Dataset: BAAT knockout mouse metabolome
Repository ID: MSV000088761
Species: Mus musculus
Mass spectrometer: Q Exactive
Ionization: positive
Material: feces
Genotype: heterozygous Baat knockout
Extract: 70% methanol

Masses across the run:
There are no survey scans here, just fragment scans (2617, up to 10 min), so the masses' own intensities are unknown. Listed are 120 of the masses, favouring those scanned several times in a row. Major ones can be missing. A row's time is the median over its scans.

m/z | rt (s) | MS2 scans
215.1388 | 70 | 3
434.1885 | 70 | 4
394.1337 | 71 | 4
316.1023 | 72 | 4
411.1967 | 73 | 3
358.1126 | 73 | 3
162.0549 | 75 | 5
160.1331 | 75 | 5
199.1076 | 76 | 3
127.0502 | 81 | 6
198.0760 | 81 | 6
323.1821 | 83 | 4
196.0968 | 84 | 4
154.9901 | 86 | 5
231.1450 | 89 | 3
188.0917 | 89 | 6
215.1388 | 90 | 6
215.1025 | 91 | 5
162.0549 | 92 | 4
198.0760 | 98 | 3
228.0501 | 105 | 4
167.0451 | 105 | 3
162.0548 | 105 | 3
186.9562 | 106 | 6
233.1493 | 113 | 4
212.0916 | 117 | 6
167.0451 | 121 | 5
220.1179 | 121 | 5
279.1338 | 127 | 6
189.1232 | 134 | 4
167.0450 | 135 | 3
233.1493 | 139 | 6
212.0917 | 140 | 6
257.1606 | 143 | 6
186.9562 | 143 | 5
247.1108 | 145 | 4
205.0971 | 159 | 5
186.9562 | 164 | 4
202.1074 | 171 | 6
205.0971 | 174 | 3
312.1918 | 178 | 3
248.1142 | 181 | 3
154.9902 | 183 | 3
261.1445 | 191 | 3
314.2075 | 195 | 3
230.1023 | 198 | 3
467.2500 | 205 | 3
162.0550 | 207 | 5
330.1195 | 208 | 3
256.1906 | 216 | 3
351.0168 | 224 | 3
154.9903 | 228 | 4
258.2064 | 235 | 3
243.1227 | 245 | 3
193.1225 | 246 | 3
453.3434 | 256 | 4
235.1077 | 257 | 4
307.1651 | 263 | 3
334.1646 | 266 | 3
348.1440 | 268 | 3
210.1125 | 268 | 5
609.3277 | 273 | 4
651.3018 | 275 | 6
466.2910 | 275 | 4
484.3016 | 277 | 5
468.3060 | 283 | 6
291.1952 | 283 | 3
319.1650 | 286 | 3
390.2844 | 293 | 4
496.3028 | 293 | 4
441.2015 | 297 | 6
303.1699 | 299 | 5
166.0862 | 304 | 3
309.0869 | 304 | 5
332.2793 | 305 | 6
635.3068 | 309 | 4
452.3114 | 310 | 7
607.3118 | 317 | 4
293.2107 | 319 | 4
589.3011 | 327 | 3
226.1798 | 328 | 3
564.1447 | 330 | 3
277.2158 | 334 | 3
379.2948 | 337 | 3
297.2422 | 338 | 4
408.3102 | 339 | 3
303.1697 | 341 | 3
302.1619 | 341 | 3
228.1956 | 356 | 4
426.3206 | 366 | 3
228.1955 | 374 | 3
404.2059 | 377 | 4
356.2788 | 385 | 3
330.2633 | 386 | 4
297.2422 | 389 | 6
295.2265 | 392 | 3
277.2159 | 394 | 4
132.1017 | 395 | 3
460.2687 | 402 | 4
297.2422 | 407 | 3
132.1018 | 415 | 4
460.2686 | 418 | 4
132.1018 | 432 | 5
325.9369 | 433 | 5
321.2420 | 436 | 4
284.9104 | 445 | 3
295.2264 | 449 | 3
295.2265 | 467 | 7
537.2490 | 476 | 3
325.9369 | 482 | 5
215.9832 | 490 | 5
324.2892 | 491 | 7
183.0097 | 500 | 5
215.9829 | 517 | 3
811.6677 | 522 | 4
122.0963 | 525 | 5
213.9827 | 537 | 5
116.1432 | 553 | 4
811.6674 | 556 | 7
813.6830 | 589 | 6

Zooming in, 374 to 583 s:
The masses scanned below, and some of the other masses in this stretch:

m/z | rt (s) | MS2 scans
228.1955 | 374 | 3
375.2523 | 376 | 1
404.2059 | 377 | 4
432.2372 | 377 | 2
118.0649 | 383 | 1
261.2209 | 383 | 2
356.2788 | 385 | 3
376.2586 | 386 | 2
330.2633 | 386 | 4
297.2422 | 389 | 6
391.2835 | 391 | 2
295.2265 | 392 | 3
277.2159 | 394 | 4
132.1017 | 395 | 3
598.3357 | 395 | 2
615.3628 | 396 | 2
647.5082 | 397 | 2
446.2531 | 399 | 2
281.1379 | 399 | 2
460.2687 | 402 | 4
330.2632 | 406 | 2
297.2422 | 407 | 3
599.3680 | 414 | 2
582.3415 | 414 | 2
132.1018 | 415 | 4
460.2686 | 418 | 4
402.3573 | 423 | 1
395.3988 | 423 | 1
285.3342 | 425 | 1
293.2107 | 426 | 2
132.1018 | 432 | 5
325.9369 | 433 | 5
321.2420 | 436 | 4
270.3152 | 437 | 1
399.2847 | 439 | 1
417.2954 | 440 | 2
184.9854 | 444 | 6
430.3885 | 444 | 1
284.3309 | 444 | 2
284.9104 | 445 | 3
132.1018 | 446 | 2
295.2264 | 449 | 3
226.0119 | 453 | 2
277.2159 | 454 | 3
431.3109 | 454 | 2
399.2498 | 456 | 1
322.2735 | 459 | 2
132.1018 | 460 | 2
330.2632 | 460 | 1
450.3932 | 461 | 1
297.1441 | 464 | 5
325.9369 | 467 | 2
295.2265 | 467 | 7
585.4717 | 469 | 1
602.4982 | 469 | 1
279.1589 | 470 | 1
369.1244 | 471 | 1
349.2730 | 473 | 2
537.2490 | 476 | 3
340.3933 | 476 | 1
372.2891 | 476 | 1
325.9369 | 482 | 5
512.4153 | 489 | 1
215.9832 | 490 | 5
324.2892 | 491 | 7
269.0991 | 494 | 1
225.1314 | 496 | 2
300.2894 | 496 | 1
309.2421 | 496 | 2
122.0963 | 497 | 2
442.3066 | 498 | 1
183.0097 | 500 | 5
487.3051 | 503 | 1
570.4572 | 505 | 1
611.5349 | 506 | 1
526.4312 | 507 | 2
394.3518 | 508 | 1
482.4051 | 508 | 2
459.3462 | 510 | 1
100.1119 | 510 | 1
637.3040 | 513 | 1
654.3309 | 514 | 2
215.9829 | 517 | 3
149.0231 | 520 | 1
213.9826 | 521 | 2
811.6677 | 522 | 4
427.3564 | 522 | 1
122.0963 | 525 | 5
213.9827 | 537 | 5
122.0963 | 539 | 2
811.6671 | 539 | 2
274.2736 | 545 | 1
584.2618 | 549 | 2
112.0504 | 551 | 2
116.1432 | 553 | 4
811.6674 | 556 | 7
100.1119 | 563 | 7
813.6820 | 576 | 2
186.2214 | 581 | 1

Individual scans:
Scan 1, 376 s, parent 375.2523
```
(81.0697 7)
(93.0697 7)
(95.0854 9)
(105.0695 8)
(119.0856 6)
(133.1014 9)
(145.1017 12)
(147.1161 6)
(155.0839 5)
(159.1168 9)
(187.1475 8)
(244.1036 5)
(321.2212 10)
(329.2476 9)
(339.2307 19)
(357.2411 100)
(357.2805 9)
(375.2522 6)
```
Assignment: Level 3: related to the [M+H-H2O]+ ion of 12-Ketolithocholic acid, CC(CCC(=O)O)C1CCC2C3CCC4CC(O)CCC4(C)C3CC(=O)C12C, with +O -CH2 (+1.9793 Da). Ion formula C23H35O4+. Treat the relationship as a lead only.
Peak assignments:
- m/z 81.0697 C6H9+
- m/z 95.0854 C7H11+
- m/z 119.0856 C9H11+
- m/z 133.1014 C10H13+
- m/z 145.1017 C11H13+
- m/z 147.1161 C11H15+
- m/z 159.1168 C12H15+
- m/z 187.1475 C14H19+
- m/z 321.2212 C23H29O+ loss of 3 H2O
- m/z 329.2476 C22H33O2+ loss of CH2O2
- m/z 339.2307 C23H31O2+ loss of 2 H2O
- m/z 357.2411 C23H33O3+ loss of H2O
- m/z 375.2522 precursor

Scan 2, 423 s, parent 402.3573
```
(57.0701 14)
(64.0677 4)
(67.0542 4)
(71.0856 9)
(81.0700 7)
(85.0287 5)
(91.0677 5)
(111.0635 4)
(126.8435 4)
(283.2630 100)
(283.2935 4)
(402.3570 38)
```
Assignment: Ion formula C23H48NO4+; adduct and structure open. Estimated probability 0.99.
Peak assignments:
- m/z 57.0701 C4H9+
- m/z 67.0542 C5H7+
- m/z 71.0856 C5H11+
- m/z 81.0700 C6H9+
- m/z 85.0287 C4H5O2+
- m/z 283.2630 C18H35O2+
- m/z 402.3570 precursor

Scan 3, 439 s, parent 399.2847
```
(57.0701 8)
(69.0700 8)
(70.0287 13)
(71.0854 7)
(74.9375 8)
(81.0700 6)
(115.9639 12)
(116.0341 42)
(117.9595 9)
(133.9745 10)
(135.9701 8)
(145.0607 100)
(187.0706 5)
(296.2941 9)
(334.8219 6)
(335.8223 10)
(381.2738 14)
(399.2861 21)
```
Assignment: Ion formula C21H39N2O5+; adduct and structure open. Estimated probability 0.92. Class: Carboxylic acids and derivatives.
Peak assignments:
- m/z 57.0701 C4H9+
- m/z 69.0700 C5H9+
- m/z 70.0287 C3H4NO+
- m/z 71.0854 C5H11+
- m/z 81.0700 C6H9+
- m/z 116.0341 C4H6NO3+
- m/z 145.0607 C5H9N2O3+
- m/z 187.0706 C7H11N2O4+
- m/z 296.2941 C19H38NO+
- m/z 381.2738 C21H37N2O4+ loss of H2O
- m/z 399.2861 precursor

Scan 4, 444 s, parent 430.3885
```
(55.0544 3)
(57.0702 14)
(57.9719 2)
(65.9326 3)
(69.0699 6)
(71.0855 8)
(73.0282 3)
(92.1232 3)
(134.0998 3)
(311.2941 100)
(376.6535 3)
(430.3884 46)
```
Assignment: Ion formula C25H52NO4+; adduct and structure open. Estimated probability 0.93. Class: Fatty Acyls.
Peak assignments:
- m/z 57.0702 C4H9+
- m/z 69.0699 C5H9+
- m/z 71.0855 C5H11+
- m/z 311.2941 C20H39O2+
- m/z 430.3884 precursor

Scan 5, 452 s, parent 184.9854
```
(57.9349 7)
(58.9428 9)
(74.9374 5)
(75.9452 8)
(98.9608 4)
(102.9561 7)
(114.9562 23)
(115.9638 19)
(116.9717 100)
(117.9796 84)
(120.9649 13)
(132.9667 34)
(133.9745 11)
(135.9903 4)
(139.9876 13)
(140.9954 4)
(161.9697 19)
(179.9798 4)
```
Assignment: Likely inorganic or metal-containing ion. Estimated probability 0.80.

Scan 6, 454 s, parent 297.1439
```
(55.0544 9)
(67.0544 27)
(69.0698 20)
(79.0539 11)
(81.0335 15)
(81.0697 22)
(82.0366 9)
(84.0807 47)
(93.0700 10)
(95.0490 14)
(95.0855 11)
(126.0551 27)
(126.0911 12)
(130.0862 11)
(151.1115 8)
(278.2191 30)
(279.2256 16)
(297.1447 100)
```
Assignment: C14H21N2O5+; most likely C14H20N2O5 as [M+H]+. No structure assigned. Estimated probability 0.89. Class: Carboxylic acids and derivatives. A better scan would help confirm this.
Peak assignments:
- m/z 55.0544 C4H7+
- m/z 67.0544 C5H7+
- m/z 69.0698 C5H9+
- m/z 79.0539 C6H7+
- m/z 81.0335 C5H5O+
- m/z 81.0697 C6H9+
- m/z 84.0807 C5H10N+
- m/z 93.0700 C7H9+
- m/z 95.0490 C6H7O+
- m/z 95.0855 C7H11+
- m/z 126.0551 C6H8NO2+
- m/z 126.0911 C7H12NO+
- m/z 130.0862 C6H12NO2+
- m/z 151.1115 C10H15O+
- m/z 297.1447 precursor
Ranked candidates for C14H20N2O5 [M+H]+:
- CC(=O)NC(CCCCn1cc(O)c(=O)cc1C)C(=O)O (in silico) (0.09)
- CC(=O)NC(CCCCn1ccc(=O)c(O)c1C)C(=O)O (in silico) (0.06)
- not listed (0.85)

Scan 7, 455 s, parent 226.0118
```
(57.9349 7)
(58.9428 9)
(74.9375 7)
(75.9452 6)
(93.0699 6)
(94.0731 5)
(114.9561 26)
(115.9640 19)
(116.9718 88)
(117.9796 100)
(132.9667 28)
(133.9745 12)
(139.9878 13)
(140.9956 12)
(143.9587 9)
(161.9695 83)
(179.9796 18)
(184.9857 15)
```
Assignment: Likely inorganic or metal-containing ion. Estimated probability 0.80.

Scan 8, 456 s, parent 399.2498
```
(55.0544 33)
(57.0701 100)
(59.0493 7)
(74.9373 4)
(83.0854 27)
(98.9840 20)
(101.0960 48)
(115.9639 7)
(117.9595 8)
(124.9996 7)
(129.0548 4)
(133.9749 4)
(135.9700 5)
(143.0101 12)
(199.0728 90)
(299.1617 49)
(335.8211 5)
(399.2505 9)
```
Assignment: C18H39O7P, seen as [M+H]+; assigned to Tri(butoxyethyl)phosphate, CCCCOCCOP(=O)(OCCOCCCC)OCCOCCCC. Estimated probability 0.96. Class: Organic phosphoric acids and derivatives.
Peak assignments:
- m/z 55.0544 C4H7+
- m/z 57.0701 C4H9+ from *CCCC
- m/z 59.0493 C3H7O+
- m/z 83.0854 C6H11+
- m/z 98.9840 H4O4P+
- m/z 101.0960 C6H13O+ from *CCOCCCC
- m/z 124.9996 C2H6O4P+
- m/z 129.0548 C6H9O3+
- m/z 143.0101 C2H8O5P+
- m/z 199.0728 C6H16O5P+
- m/z 299.1617 C12H28O6P+ from *OP(=O)(OCCOCCCC)OCCOCCCC
- m/z 399.2505 precursor
Ranked candidates for C18H39O7P [M+H]+:
- Tri(butoxyethyl)phosphate, CCCCOCCOP(=O)(OCCOCCCC)OCCOCCCC (0.96)
- not listed (0.04)

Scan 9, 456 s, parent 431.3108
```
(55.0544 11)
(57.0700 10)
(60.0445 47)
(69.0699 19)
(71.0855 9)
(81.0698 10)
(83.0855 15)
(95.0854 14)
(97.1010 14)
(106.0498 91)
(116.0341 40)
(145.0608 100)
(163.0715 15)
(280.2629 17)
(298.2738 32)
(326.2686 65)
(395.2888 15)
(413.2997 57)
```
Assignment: C22H43N2O6+; most likely C22H42N2O6 as [M+H]+. No structure assigned. Estimated probability 0.97. Class: Carboxylic acids and derivatives.
Peak assignments:
- m/z 55.0544 C4H7+
- m/z 57.0700 C4H9+
- m/z 60.0445 C2H6NO+
- m/z 69.0699 C5H9+
- m/z 71.0855 C5H11+
- m/z 81.0698 C6H9+
- m/z 83.0855 C6H11+
- m/z 95.0854 C7H11+
- m/z 97.1010 C7H13+
- m/z 106.0498 C3H8NO3+
- m/z 116.0341 C4H6NO3+
- m/z 145.0608 C5H9N2O3+
- m/z 163.0715 C5H11N2O4+
- m/z 280.2629 C18H34NO+
- m/z 298.2738 C18H36NO2+
- m/z 326.2686 C19H36NO3+
- m/z 395.2888 C22H39N2O4+ loss of 2 H2O
- m/z 413.2997 C22H41N2O5+ loss of H2O

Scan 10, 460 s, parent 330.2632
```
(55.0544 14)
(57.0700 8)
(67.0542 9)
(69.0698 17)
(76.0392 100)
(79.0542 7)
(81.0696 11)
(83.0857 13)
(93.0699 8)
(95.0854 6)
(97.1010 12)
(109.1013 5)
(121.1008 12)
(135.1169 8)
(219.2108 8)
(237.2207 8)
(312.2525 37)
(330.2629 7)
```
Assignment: Putatively 3-hydroxyhexadecanoyl glycine (C18H35NO4, [M+H]+): CCCCCCCCCCCCCC(O)CC(=O)NCC(=O)O Branching and double-bond position are not determined by this spectrum. Class: Organic acids and derivatives > Carboxylic acids and derivatives.
Peak assignments:
- m/z 55.0544 C4H7+
- m/z 57.0700 C4H9+
- m/z 67.0542 C5H7+
- m/z 69.0698 C5H9+
- m/z 76.0392 C2H6NO2+
- m/z 79.0542 C6H7+
- m/z 81.0696 C6H9+
- m/z 83.0857 C6H11+
- m/z 93.0699 C7H9+
- m/z 95.0854 C7H11+
- m/z 97.1010 C7H13+
- m/z 109.1013 C8H13+
- m/z 121.1008 C9H13+
- m/z 135.1169 C10H15+
- m/z 219.2108 C16H27+
- m/z 237.2207 C16H29O+ loss of C2H7NO3
- m/z 312.2525 C18H34NO3+ loss of H2O
- m/z 330.2629 precursor

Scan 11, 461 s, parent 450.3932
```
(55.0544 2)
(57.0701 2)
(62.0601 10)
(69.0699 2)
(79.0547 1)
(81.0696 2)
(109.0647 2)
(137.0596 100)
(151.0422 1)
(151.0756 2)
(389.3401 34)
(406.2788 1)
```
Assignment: Ion formula C28H52NO3+; adduct and structure open. Estimated probability 0.93.
Peak assignments:
- m/z 62.0601 C2H8NO+
- m/z 137.0596 C8H9O2+
- m/z 389.3401 C26H45O2+ loss of C2H7NO

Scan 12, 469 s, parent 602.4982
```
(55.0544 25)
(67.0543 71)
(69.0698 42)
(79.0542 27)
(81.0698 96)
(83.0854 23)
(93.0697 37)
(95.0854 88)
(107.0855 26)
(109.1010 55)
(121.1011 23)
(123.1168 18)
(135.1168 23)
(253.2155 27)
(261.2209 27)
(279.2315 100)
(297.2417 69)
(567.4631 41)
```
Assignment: Ion formula C34H68NO7+; adduct and structure open. Estimated probability 0.94.
Peak assignments:
- m/z 55.0544 C4H7+
- m/z 67.0543 C5H7+
- m/z 69.0698 C5H9+
- m/z 79.0542 C6H7+
- m/z 81.0698 C6H9+
- m/z 83.0854 C6H11+
- m/z 93.0697 C7H9+
- m/z 95.0854 C7H11+
- m/z 107.0855 C8H11+
- m/z 109.1010 C8H13+
- m/z 121.1011 C9H13+
- m/z 123.1168 C9H15+
- m/z 135.1168 C10H15+
- m/z 253.2155 C16H29O2+
- m/z 261.2209 C18H29O+
- m/z 279.2315 C18H31O2+
- m/z 297.2417 C18H33O3+
- m/z 567.4631 C34H63O6+ loss of H2O + NH3

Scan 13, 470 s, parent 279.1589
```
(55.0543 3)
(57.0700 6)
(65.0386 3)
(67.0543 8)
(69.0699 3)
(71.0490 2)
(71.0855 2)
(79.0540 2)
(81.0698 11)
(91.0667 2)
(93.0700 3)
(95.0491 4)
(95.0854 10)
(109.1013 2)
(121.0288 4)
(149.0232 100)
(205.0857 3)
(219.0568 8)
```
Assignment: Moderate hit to Dibutyl phthalate, CCCCOC(=O)c1ccccc1C(=O)OCCCC; C16H22O4 as [M+H]+. The formula is firmer than the structure. Class: Benzene and substituted derivatives.
Peak assignments:
- m/z 55.0543 C4H7+
- m/z 57.0700 C4H9+
- m/z 67.0543 C5H7+
- m/z 69.0699 C5H9+
- m/z 79.0540 C6H7+
- m/z 81.0698 C6H9+
- m/z 95.0854 C7H11+
- m/z 109.1013 C8H13+
- m/z 121.0288 C7H5O2+
- m/z 149.0232 C8H5O3+

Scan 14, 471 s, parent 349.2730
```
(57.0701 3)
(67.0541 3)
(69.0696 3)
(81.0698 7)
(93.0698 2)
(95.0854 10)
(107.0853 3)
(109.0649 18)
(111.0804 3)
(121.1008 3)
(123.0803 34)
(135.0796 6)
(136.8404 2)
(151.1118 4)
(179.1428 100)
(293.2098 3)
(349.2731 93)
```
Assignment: Ion formula C22H37O3+; adduct and structure open. Estimated probability 1.00. Class: Fatty Acyls.
Peak assignments:
- m/z 81.0698 C6H9+
- m/z 95.0854 C7H11+
- m/z 109.0649 C7H9O+
- m/z 123.0803 C8H11O+
- m/z 135.0796 C9H11O+
- m/z 179.1428 C12H19O+
- m/z 349.2731 precursor

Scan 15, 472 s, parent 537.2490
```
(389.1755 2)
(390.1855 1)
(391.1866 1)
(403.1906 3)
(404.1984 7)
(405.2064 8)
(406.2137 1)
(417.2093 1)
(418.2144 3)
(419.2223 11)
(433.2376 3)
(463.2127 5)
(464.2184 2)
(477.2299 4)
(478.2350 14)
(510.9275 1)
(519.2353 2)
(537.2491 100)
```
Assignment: C32H33N4O4+; most likely C32H32N4O4 as [M+H]+. No structure assigned. Estimated probability 0.98. Class: Tetrapyrroles and derivatives.
Peak assignments:
- m/z 390.1855 C28H24NO+
- m/z 405.2064 C27H25N4+
- m/z 463.2127 C29H27N4O2+ loss of C3H6O2
- m/z 478.2350 C30H30N4O2+•
- m/z 537.2491 precursor
Ranked candidates for C32H32N4O4 [M+H]+:
- C=Cc1c(C)c2cc3cc(C)c(cc4nc(cc5nc(cc1[nH]2)C(C)=C5CCC(=O)O)C(CCC(=O)O)=C4C)[nH]3 (0.26)
- CCC1=C(C)C2=CC3=NC(=CC4=NC(=CC5=NC(=CC1=N2)C(C)=C5)C(C)=C4CCC(=O)O)C(CCC(=O)O)=C3C (0.12)
- C=Cc1c(C)c2cc3nc(cc4[nH]c(cc5nc(cc1[nH]2)C(C)=C5CC)c(C)c4C(=O)O)C(CCC(=O)O)=C3C (0.03)
- not listed (0.59)

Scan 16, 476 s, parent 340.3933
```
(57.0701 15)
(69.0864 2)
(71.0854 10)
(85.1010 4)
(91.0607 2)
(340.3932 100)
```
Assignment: Ion formula C23H50N+; adduct and structure open. Estimated probability 0.95. Class: Organonitrogen compounds.
Peak assignments:
- m/z 57.0701 C4H9+
- m/z 71.0854 C5H11+
- m/z 85.1010 C6H13+
- m/z 340.3932 precursor

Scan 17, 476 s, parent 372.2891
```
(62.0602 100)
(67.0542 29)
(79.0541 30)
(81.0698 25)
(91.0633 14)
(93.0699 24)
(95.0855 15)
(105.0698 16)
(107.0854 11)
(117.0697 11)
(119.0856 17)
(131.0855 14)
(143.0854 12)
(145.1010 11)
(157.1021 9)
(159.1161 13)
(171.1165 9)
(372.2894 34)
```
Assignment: Fragments are those of a N-acylethanolamine. Mass fits NAE 22:6, C24H37NO2, as [M+H]+. The chain is known only by its carbons and double bonds.
Peak assignments:
- m/z 62.0602 C2H8NO+
- m/z 67.0542 C5H7+
- m/z 79.0541 C6H7+
- m/z 81.0698 C6H9+
- m/z 93.0699 C7H9+
- m/z 95.0855 C7H11+
- m/z 105.0698 C8H9+
- m/z 107.0854 C8H11+
- m/z 117.0697 C9H9+
- m/z 119.0856 C9H11+
- m/z 131.0855 C10H11+
- m/z 143.0854 C11H11+
- m/z 145.1010 C11H13+
- m/z 159.1161 C12H15+
- m/z 171.1165 C13H15+
- m/z 372.2894 precursor

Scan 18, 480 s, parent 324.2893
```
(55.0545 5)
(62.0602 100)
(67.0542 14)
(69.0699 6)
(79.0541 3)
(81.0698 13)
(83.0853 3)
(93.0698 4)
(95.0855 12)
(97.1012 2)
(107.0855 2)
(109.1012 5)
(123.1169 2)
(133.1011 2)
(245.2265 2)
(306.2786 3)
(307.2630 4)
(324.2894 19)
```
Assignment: Lipid NAE 18:2 (C20H37NO2, [M+H]+); chains and positions are not fixed. Estimated probability 0.99.
Peak assignments:
- m/z 55.0545 C4H7+
- m/z 62.0602 C2H8NO+
- m/z 67.0542 C5H7+
- m/z 69.0699 C5H9+
- m/z 81.0698 C6H9+
- m/z 95.0855 C7H11+
- m/z 109.1012 C8H13+
- m/z 324.2894 precursor

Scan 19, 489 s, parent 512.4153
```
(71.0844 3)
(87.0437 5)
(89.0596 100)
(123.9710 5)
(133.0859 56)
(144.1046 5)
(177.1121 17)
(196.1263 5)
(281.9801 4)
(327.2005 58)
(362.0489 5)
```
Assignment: C26H58NO8+; most likely C26H54O8 as [M+NH4]+. No structure assigned. Estimated probability 0.96. Class: Organooxygen compounds.
Peak assignments:
- m/z 87.0437 C4H7O2+
- m/z 89.0596 C4H9O2+
- m/z 133.0859 C6H13O3+
- m/z 177.1121 C8H17O4+
- m/z 327.2005 C14H31O8+

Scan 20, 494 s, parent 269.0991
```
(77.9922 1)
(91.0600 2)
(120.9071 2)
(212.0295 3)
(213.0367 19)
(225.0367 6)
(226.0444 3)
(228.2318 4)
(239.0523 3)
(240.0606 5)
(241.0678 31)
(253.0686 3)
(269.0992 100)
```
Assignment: C17H16OS, seen as [M+H]+; assigned to 2,4-Diethyl-thioxanthen-9-one, CCc1cc(CC)c2sc3ccccc3c(=O)c2c1. Estimated probability 0.96. Class: Benzothiophenes.
Peak assignments:
- m/z 213.0367 C13H9OS+ loss of C4H8
- m/z 225.0367 C14H9OS+ loss of C3H8
- m/z 226.0444 C14H10OS+•
- m/z 239.0523 C15H11OS+ loss of C2H6
- m/z 240.0606 C15H12OS+•
- m/z 241.0678 C15H13OS+ loss of C2H4
- m/z 253.0686 C16H13OS+ loss of CH4
- m/z 269.0992 precursor
Ranked candidates for C17H16OS [M+H]+:
- 2,4-Diethyl-thioxanthen-9-one, CCc1cc(CC)c2sc3ccccc3c(=O)c2c1 (0.96)
- not listed (0.04)

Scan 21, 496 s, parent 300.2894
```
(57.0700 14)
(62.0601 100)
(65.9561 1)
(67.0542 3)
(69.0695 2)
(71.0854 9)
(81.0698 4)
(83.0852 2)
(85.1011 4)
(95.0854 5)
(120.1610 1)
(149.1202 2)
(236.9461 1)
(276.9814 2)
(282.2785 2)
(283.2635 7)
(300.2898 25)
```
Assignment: [M+H]+ of Palmitoylethanolamide (C18H37NO2); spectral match. CCCCCCCCCCCCCCCC(=O)NCCO Shorthand NAE 16:0. Chain, branch and double-bond positions are not determined. Class: Carboximidic acids and derivatives.
Peak assignments:
- m/z 57.0700 C4H9+
- m/z 62.0601 C2H8NO+
- m/z 67.0542 C5H7+
- m/z 69.0695 C5H9+
- m/z 71.0854 C5H11+
- m/z 81.0698 C6H9+
- m/z 83.0852 C6H11+
- m/z 85.1011 C6H13+
- m/z 95.0854 C7H11+
- m/z 282.2785 C18H36NO+ loss of H2O
- m/z 283.2635 C18H35O2+ loss of NH3
- m/z 300.2898 precursor

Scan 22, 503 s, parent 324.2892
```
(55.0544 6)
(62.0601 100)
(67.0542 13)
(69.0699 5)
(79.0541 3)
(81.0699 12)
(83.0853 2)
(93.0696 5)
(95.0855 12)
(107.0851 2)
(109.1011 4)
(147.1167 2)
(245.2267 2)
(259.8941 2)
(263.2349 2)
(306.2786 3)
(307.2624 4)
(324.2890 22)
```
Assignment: Lipid NAE 18:2 (C20H37NO2, [M+H]+); chains and positions are not fixed. Estimated probability 0.99.
Peak assignments:
- m/z 55.0544 C4H7+
- m/z 62.0601 C2H8NO+
- m/z 67.0542 C5H7+
- m/z 69.0699 C5H9+
- m/z 81.0699 C6H9+
- m/z 93.0696 C7H9+
- m/z 95.0855 C7H11+
- m/z 307.2624 C20H35O2+ loss of NH3
- m/z 324.2890 precursor

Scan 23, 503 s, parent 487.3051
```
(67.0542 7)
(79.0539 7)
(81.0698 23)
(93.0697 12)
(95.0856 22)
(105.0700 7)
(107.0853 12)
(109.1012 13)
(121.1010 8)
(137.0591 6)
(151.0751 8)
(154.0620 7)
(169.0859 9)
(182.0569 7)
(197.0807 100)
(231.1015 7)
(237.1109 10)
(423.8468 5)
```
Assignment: Ion formula C29H43O6+; adduct and structure open. Estimated probability 0.99. Class: Prenol lipids.
Peak assignments:
- m/z 67.0542 C5H7+
- m/z 79.0539 C6H7+
- m/z 81.0698 C6H9+
- m/z 93.0697 C7H9+
- m/z 95.0856 C7H11+
- m/z 105.0700 C8H9+
- m/z 107.0853 C8H11+
- m/z 109.1012 C8H13+
- m/z 121.1010 C9H13+
- m/z 137.0591 C8H9O2+
- m/z 151.0751 C9H11O2+
- m/z 169.0859 C9H13O3+
- m/z 197.0807 C10H13O4+
- m/z 231.1015 C14H15O3+
- m/z 237.1109 C13H17O4+

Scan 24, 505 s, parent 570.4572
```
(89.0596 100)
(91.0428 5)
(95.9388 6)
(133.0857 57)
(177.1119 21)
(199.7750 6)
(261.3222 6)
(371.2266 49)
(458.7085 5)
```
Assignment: C29H64NO9+; most likely C29H60O9 as [M+NH4]+. No structure assigned. Estimated probability 0.94. Class: Organooxygen compounds.
Peak assignments:
- m/z 89.0596 C4H9O2+
- m/z 133.0857 C6H13O3+
- m/z 177.1119 C8H17O4+
- m/z 371.2266 C16H35O9+
Ranked candidates for C29H60O9 [M+NH4]+:
- CCCCCCCCCCCC(C)OCCOCCOCCOCCOCCOCCOCCOCCO (0.26)
- CCCCCCCCCCCCCOCCOCCOCCOCCOCCOCCOCCOCCO (0.14)
- CCCCCCCCCCC(CC)OCCOCCOCCOCCOCCOCCOCCOCCO (in silico) (0.04)
- CCCCCCC(CCCCCC)OCCOCCOCCOCCOCCOCCOCCOCCO (in silico) (0.03)
- not listed (0.53)

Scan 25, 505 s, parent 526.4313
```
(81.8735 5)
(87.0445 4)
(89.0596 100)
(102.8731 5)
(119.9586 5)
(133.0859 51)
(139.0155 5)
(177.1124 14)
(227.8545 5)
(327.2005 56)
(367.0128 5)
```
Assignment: C27H60NO8+; most likely C27H56O8 as [M+NH4]+. No structure assigned. Estimated probability 0.97. Class: Organooxygen compounds.
Peak assignments:
- m/z 87.0445 C4H7O2+
- m/z 327.2005 C14H31O8+
Ranked candidates for C27H56O8 [M+NH4]+:
- CCCCCCCCCCCCCOCCOCCOCCOCCOCCOCCOCCO (0.19)
- CCCCCCCCCCCC(C)OCCOCCOCCOCCOCCOCCOCCO (in silico) (0.10)
- not listed (0.71)

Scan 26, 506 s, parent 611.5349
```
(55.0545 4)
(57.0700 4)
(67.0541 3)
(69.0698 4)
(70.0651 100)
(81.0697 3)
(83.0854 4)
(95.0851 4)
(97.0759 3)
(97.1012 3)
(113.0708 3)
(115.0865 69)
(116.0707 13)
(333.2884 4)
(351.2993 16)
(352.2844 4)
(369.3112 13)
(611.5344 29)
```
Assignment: Level 3: related to the [M+H]+ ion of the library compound, CCCCCCCCCCCCCCC(=O)OC(CCCCCCC)CCCCCCC(=O)NC(CCCN)C(=O)O, with +CH2 (+14.0157 Da). That gives C36H70N2O5 ([M+H]+). The link is tentative.
Peak assignments:
- m/z 70.0651 C4H8N+
- m/z 115.0865 C5H11N2O+
- m/z 116.0707 C5H10NO2+
- m/z 351.2993 C21H39N2O2+
- m/z 352.2844 C21H38NO3+
- m/z 369.3112 C21H41N2O3+
- m/z 611.5344 precursor

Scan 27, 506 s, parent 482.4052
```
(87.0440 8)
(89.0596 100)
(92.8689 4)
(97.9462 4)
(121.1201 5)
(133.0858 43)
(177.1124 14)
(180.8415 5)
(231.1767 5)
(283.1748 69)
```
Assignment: C25H56NO7+; most likely C25H52O7 as [M+NH4]+. No structure assigned. Estimated probability 0.92. Class: Organooxygen compounds.
Peak assignments:
- m/z 87.0440 C4H7O2+
- m/z 283.1748 C12H27O7+
Ranked candidates for C25H52O7 [M+NH4]+:
- CCCCCCCCCCCCCOCCOCCOCCOCCOCCOCCO (0.28)
- CCCCCCCCCCCC(C)OCCOCCOCCOCCOCCOCCO (in silico) (0.06)
- not listed (0.66)

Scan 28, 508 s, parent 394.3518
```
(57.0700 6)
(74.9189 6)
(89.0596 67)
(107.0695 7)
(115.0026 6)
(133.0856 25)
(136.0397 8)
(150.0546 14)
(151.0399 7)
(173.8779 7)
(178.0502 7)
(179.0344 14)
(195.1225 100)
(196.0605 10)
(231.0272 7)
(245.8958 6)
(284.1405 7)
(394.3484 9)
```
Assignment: C21H48NO5+; most likely C21H44O5 as [M+NH4]+. No structure assigned. Estimated probability 0.91. Class: Organooxygen compounds.
Peak assignments:
- m/z 57.0700 C4H9+
- m/z 107.0695 C4H11O3+
- m/z 195.1225 C8H19O5+
- m/z 394.3484 precursor
Ranked candidates for C21H44O5 [M+NH4]+:
- 2-[2-[2-(2-tridecoxyethoxy)ethoxy]ethoxy]ethanol, CCCCCCCCCCCCCOCCOCCOCCOCCO (0.16)
- CCCCCCCCCCCC(C)OCCOCCOCCOCCO (in silico) (0.03)
- not listed (0.81)

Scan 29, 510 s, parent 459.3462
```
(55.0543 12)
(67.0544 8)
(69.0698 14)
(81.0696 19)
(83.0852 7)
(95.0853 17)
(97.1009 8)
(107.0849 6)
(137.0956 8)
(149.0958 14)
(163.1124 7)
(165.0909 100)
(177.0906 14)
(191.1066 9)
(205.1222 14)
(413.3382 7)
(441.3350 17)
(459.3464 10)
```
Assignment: Ion formula C29H47O4+; adduct and structure open. Estimated probability 1.00. Class: Prenol lipids.
Peak assignments:
- m/z 55.0543 C4H7+
- m/z 67.0544 C5H7+
- m/z 69.0698 C5H9+
- m/z 81.0696 C6H9+
- m/z 83.0852 C6H11+
- m/z 95.0853 C7H11+
- m/z 97.1009 C7H13+
- m/z 107.0849 C8H11+
- m/z 137.0956 C9H13O+
- m/z 149.0958 C10H13O+
- m/z 163.1124 C11H15O+
- m/z 165.0909 C10H13O2+
- m/z 177.0906 C11H13O2+
- m/z 191.1066 C12H15O2+
- m/z 205.1222 C13H17O2+
- m/z 441.3350 C29H45O3+ loss of H2O
- m/z 459.3464 precursor

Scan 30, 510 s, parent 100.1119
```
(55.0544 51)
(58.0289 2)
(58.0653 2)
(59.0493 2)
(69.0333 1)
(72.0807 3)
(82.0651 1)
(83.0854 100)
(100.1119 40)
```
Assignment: Ion formula C6H14N+; adduct and structure open. Estimated probability 1.00. Class: Organonitrogen compounds.
Peak assignments:
- m/z 55.0544 C4H7+ loss of C2H7N
- m/z 83.0854 C6H11+ loss of NH3
- m/z 100.1119 precursor

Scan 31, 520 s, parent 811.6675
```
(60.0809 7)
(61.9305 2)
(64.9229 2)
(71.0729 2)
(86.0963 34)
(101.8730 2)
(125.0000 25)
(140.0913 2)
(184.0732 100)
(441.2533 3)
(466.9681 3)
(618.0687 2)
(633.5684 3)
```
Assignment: SM 42:3;O2, C47H91N2O6P, [M+H]+; sphingomyelin by its class-specific fragments. Only the total of carbons and double bonds is known.
Peak assignments:
- m/z 60.0809 C3H10N+
- m/z 86.0963 C5H12N+
- m/z 125.0000 C2H6O4P+
- m/z 184.0732 C5H15NO4P+

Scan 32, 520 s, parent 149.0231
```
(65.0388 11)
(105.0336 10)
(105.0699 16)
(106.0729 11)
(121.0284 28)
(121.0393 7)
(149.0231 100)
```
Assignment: Ion formula C8H5O3+; adduct and structure open. Estimated probability 1.00.
Peak assignments:
- m/z 65.0388 C5H5+ loss of C3O3
- m/z 105.0336 C7H5O+ loss of CO2
- m/z 121.0284 C7H5O2+ loss of CO
- m/z 149.0231 precursor

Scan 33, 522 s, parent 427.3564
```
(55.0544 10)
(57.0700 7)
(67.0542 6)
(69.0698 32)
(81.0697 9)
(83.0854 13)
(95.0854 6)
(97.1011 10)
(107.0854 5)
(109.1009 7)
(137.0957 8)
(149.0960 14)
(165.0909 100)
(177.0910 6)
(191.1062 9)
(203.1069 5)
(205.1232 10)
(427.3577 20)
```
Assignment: Ion formula C29H47O2+; adduct and structure open. Estimated probability 0.99. Class: Prenol lipids.
Peak assignments:
- m/z 55.0544 C4H7+
- m/z 57.0700 C4H9+
- m/z 67.0542 C5H7+
- m/z 69.0698 C5H9+
- m/z 81.0697 C6H9+
- m/z 83.0854 C6H11+
- m/z 95.0854 C7H11+
- m/z 97.1011 C7H13+
- m/z 107.0854 C8H11+
- m/z 109.1009 C8H13+
- m/z 137.0957 C9H13O+
- m/z 149.0960 C10H13O+
- m/z 165.0909 C10H13O2+
- m/z 177.0910 C11H13O2+
- m/z 191.1062 C12H15O2+
- m/z 203.1069 C13H15O2+
- m/z 427.3577 precursor

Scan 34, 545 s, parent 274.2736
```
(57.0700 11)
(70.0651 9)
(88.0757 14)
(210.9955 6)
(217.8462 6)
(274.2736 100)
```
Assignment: C16H36NO2+; most likely C16H35NO2 as [M+H]+. No structure assigned. Estimated probability 0.97.
Peak assignments:
- m/z 57.0700 C4H9+
- m/z 70.0651 C4H8N+
- m/z 88.0757 C4H10NO+
- m/z 274.2736 precursor
Ranked candidates:
- Lauryldiethanolamine, CCCCCCCCCCCCN(CCO)CCO as [M+H]+ (0.47)
- Palmitic acid, CCCCCCCCCCCCCCCC(=O)O as [M+NH4]+ (0.12)
- not listed (0.41)

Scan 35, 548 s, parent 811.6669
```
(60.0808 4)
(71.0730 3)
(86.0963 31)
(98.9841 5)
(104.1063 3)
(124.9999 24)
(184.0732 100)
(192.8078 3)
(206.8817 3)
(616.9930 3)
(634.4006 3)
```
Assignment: [M+H]+ of SM 42:3;O2, C47H91N2O6P (rule-based lipid annotation).
Peak assignments:
- m/z 86.0963 C5H12N+
- m/z 98.9841 H4O4P+
- m/z 124.9999 C2H6O4P+
- m/z 184.0732 C5H15NO4P+

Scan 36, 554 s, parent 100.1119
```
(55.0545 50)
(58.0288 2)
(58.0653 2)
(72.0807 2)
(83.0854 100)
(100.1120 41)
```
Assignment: Ion formula C6H14N+; adduct and structure open. Estimated probability 1.00. Class: Organonitrogen compounds.
Peak assignments:
- m/z 55.0545 C4H7+ loss of C2H7N
- m/z 83.0854 C6H11+ loss of NH3
- m/z 100.1120 precursor

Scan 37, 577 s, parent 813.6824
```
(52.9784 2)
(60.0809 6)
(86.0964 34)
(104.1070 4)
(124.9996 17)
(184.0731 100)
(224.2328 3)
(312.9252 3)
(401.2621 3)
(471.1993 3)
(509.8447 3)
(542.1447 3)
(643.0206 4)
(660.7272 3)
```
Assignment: sphingomyelin; SM 42:2;O2; C47H93N2O6P; [M+H]+.
Peak assignments:
- m/z 60.0809 C3H10N+
- m/z 86.0964 C5H12N+
- m/z 124.9996 C2H6O4P+
- m/z 184.0731 C5H15NO4P+

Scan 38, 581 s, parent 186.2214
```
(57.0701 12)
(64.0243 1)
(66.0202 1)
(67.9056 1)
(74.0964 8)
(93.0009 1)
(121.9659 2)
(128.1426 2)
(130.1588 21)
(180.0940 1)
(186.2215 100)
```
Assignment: Ion formula C12H28N+; adduct and structure open. Estimated probability 1.00. Class: Organonitrogen compounds.
Peak assignments:
- m/z 57.0701 C4H9+
- m/z 74.0964 C4H12N+
- m/z 128.1426 C8H18N+ loss of C4H10
- m/z 130.1588 C8H20N+ loss of C4H8
- m/z 186.2215 precursor

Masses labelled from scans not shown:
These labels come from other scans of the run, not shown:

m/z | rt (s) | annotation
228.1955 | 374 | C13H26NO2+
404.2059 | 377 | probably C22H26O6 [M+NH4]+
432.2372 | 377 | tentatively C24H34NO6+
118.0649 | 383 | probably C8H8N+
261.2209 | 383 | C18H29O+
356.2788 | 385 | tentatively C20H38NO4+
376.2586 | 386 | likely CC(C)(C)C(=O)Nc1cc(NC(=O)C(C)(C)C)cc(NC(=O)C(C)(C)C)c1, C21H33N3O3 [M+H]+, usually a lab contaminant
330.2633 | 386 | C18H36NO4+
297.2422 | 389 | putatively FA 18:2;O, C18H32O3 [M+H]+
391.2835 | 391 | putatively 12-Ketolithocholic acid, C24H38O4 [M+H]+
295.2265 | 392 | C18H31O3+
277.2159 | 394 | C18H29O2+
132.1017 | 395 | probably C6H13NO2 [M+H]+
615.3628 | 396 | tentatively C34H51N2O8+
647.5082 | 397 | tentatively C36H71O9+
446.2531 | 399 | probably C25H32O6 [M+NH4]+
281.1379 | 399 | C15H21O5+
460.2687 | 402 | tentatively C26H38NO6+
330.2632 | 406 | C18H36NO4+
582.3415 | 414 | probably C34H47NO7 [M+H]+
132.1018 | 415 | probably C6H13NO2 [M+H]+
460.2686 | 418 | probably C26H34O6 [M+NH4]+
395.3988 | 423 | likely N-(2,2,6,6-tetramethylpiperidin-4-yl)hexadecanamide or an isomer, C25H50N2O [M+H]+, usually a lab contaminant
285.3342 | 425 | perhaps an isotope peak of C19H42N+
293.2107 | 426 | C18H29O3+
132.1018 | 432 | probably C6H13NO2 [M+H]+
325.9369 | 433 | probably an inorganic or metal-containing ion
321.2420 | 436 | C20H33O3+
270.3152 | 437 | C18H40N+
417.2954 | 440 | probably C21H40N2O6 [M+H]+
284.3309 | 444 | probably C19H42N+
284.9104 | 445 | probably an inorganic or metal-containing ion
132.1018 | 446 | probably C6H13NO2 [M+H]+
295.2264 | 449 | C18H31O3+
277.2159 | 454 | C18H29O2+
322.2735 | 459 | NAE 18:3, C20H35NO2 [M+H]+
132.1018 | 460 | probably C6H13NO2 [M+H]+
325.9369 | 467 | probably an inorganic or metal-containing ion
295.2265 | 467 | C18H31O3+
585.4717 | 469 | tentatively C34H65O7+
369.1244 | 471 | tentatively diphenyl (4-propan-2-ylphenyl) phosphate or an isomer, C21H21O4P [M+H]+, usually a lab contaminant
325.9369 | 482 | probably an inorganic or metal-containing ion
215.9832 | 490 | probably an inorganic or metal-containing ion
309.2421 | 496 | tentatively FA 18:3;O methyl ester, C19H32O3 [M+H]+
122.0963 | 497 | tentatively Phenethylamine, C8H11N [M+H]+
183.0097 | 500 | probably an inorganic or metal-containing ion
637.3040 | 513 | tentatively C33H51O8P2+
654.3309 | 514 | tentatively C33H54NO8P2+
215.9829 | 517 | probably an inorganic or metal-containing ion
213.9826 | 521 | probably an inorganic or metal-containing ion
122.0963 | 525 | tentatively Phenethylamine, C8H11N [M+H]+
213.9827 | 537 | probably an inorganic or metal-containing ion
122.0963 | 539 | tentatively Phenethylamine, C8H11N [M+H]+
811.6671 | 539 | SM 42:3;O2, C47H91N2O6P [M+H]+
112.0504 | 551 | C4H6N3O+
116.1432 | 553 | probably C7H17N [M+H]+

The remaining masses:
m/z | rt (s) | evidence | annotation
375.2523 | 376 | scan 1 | C23H35O4+
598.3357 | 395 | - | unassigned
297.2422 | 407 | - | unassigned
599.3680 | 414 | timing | probably [M+NH4]+ of the molecule that gives 582.3415 (C34H47NO7)
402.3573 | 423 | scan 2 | C23H48NO4+
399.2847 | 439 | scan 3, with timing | probably [M+H-H2O]+ of the molecule that gives 417.2954 (C21H40N2O6)
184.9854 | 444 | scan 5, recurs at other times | probably an inorganic or metal-containing ion (perhaps background, or a peak's tail)
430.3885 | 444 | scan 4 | C25H52NO4+
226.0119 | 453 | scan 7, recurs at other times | probably an inorganic or metal-containing ion (perhaps background, or a peak's tail)
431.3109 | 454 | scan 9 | probably C22H42N2O6 [M+H]+
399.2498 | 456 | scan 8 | Tri(butoxyethyl)phosphate, C18H39O7P [M+H]+, usually a lab contaminant
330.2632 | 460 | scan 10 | putatively 3-hydroxyhexadecanoyl glycine or an isomer, C18H35NO4 [M+H]+
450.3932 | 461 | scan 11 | C28H52NO3+
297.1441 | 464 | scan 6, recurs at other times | probably C14H20N2O5 [M+H]+ (perhaps background, or a peak's tail)
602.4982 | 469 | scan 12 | C34H68NO7+
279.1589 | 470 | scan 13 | tentatively Dibutyl phthalate or an isomer, C16H22O4 [M+H]+, usually a lab contaminant
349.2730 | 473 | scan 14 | C22H37O3+
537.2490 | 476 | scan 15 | probably C32H32N4O4 [M+H]+
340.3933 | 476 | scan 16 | C23H50N+
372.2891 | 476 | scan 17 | NAE 22:6, C24H37NO2 [M+H]+
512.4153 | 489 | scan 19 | probably C26H54O8 [M+NH4]+
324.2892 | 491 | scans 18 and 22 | NAE 18:2, C20H37NO2 [M+H]+
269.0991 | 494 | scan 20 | 2,4-Diethyl-thioxanthen-9-one, C17H16OS [M+H]+, usually a lab contaminant
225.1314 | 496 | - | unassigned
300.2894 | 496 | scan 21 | putatively Palmitoylethanolamide or an isomer, C18H37NO2 [M+H]+
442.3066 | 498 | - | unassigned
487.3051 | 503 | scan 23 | C29H43O6+
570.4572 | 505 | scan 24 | probably C29H60O9 [M+NH4]+, in a PEG-type series, so probably a contaminant
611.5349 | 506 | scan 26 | probably C36H70N2O5 [M+H]+
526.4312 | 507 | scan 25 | probably C27H56O8 [M+NH4]+, in a PEG-type series, so probably a contaminant
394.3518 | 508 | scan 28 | probably C21H44O5 [M+NH4]+, in a PEG-type series, so probably a contaminant
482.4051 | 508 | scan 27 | probably C25H52O7 [M+NH4]+, in a PEG-type series, so probably a contaminant
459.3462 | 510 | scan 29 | C29H47O4+
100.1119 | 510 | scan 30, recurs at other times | C6H14N+ (perhaps background, or a peak's tail)
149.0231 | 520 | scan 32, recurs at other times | C8H5O3+ (perhaps background, or a peak's tail)
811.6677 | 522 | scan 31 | SM 42:3;O2, C47H91N2O6P [M+H]+
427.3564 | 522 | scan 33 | C29H47O2+
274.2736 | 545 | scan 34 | probably C16H35NO2 [M+H]+
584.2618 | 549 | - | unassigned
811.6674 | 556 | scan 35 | SM 42:3;O2, C47H91N2O6P [M+H]+
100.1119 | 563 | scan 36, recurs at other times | C6H14N+ (perhaps background, or a peak's tail)
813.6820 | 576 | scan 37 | SM 42:2;O2, C47H93N2O6P [M+H]+
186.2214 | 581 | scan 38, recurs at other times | C12H28N+ (perhaps background, or a peak's tail)

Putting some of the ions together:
- At 414 s, 2 masses probably come from one molecule, C34H47NO7: 582.3415 [M+H]+ and 599.3680 [M+NH4]+.
- At 440 s, 2 masses probably come from one molecule, C21H40N2O6: 417.2954 [M+H]+ and 399.2847 [M+H-H2O]+.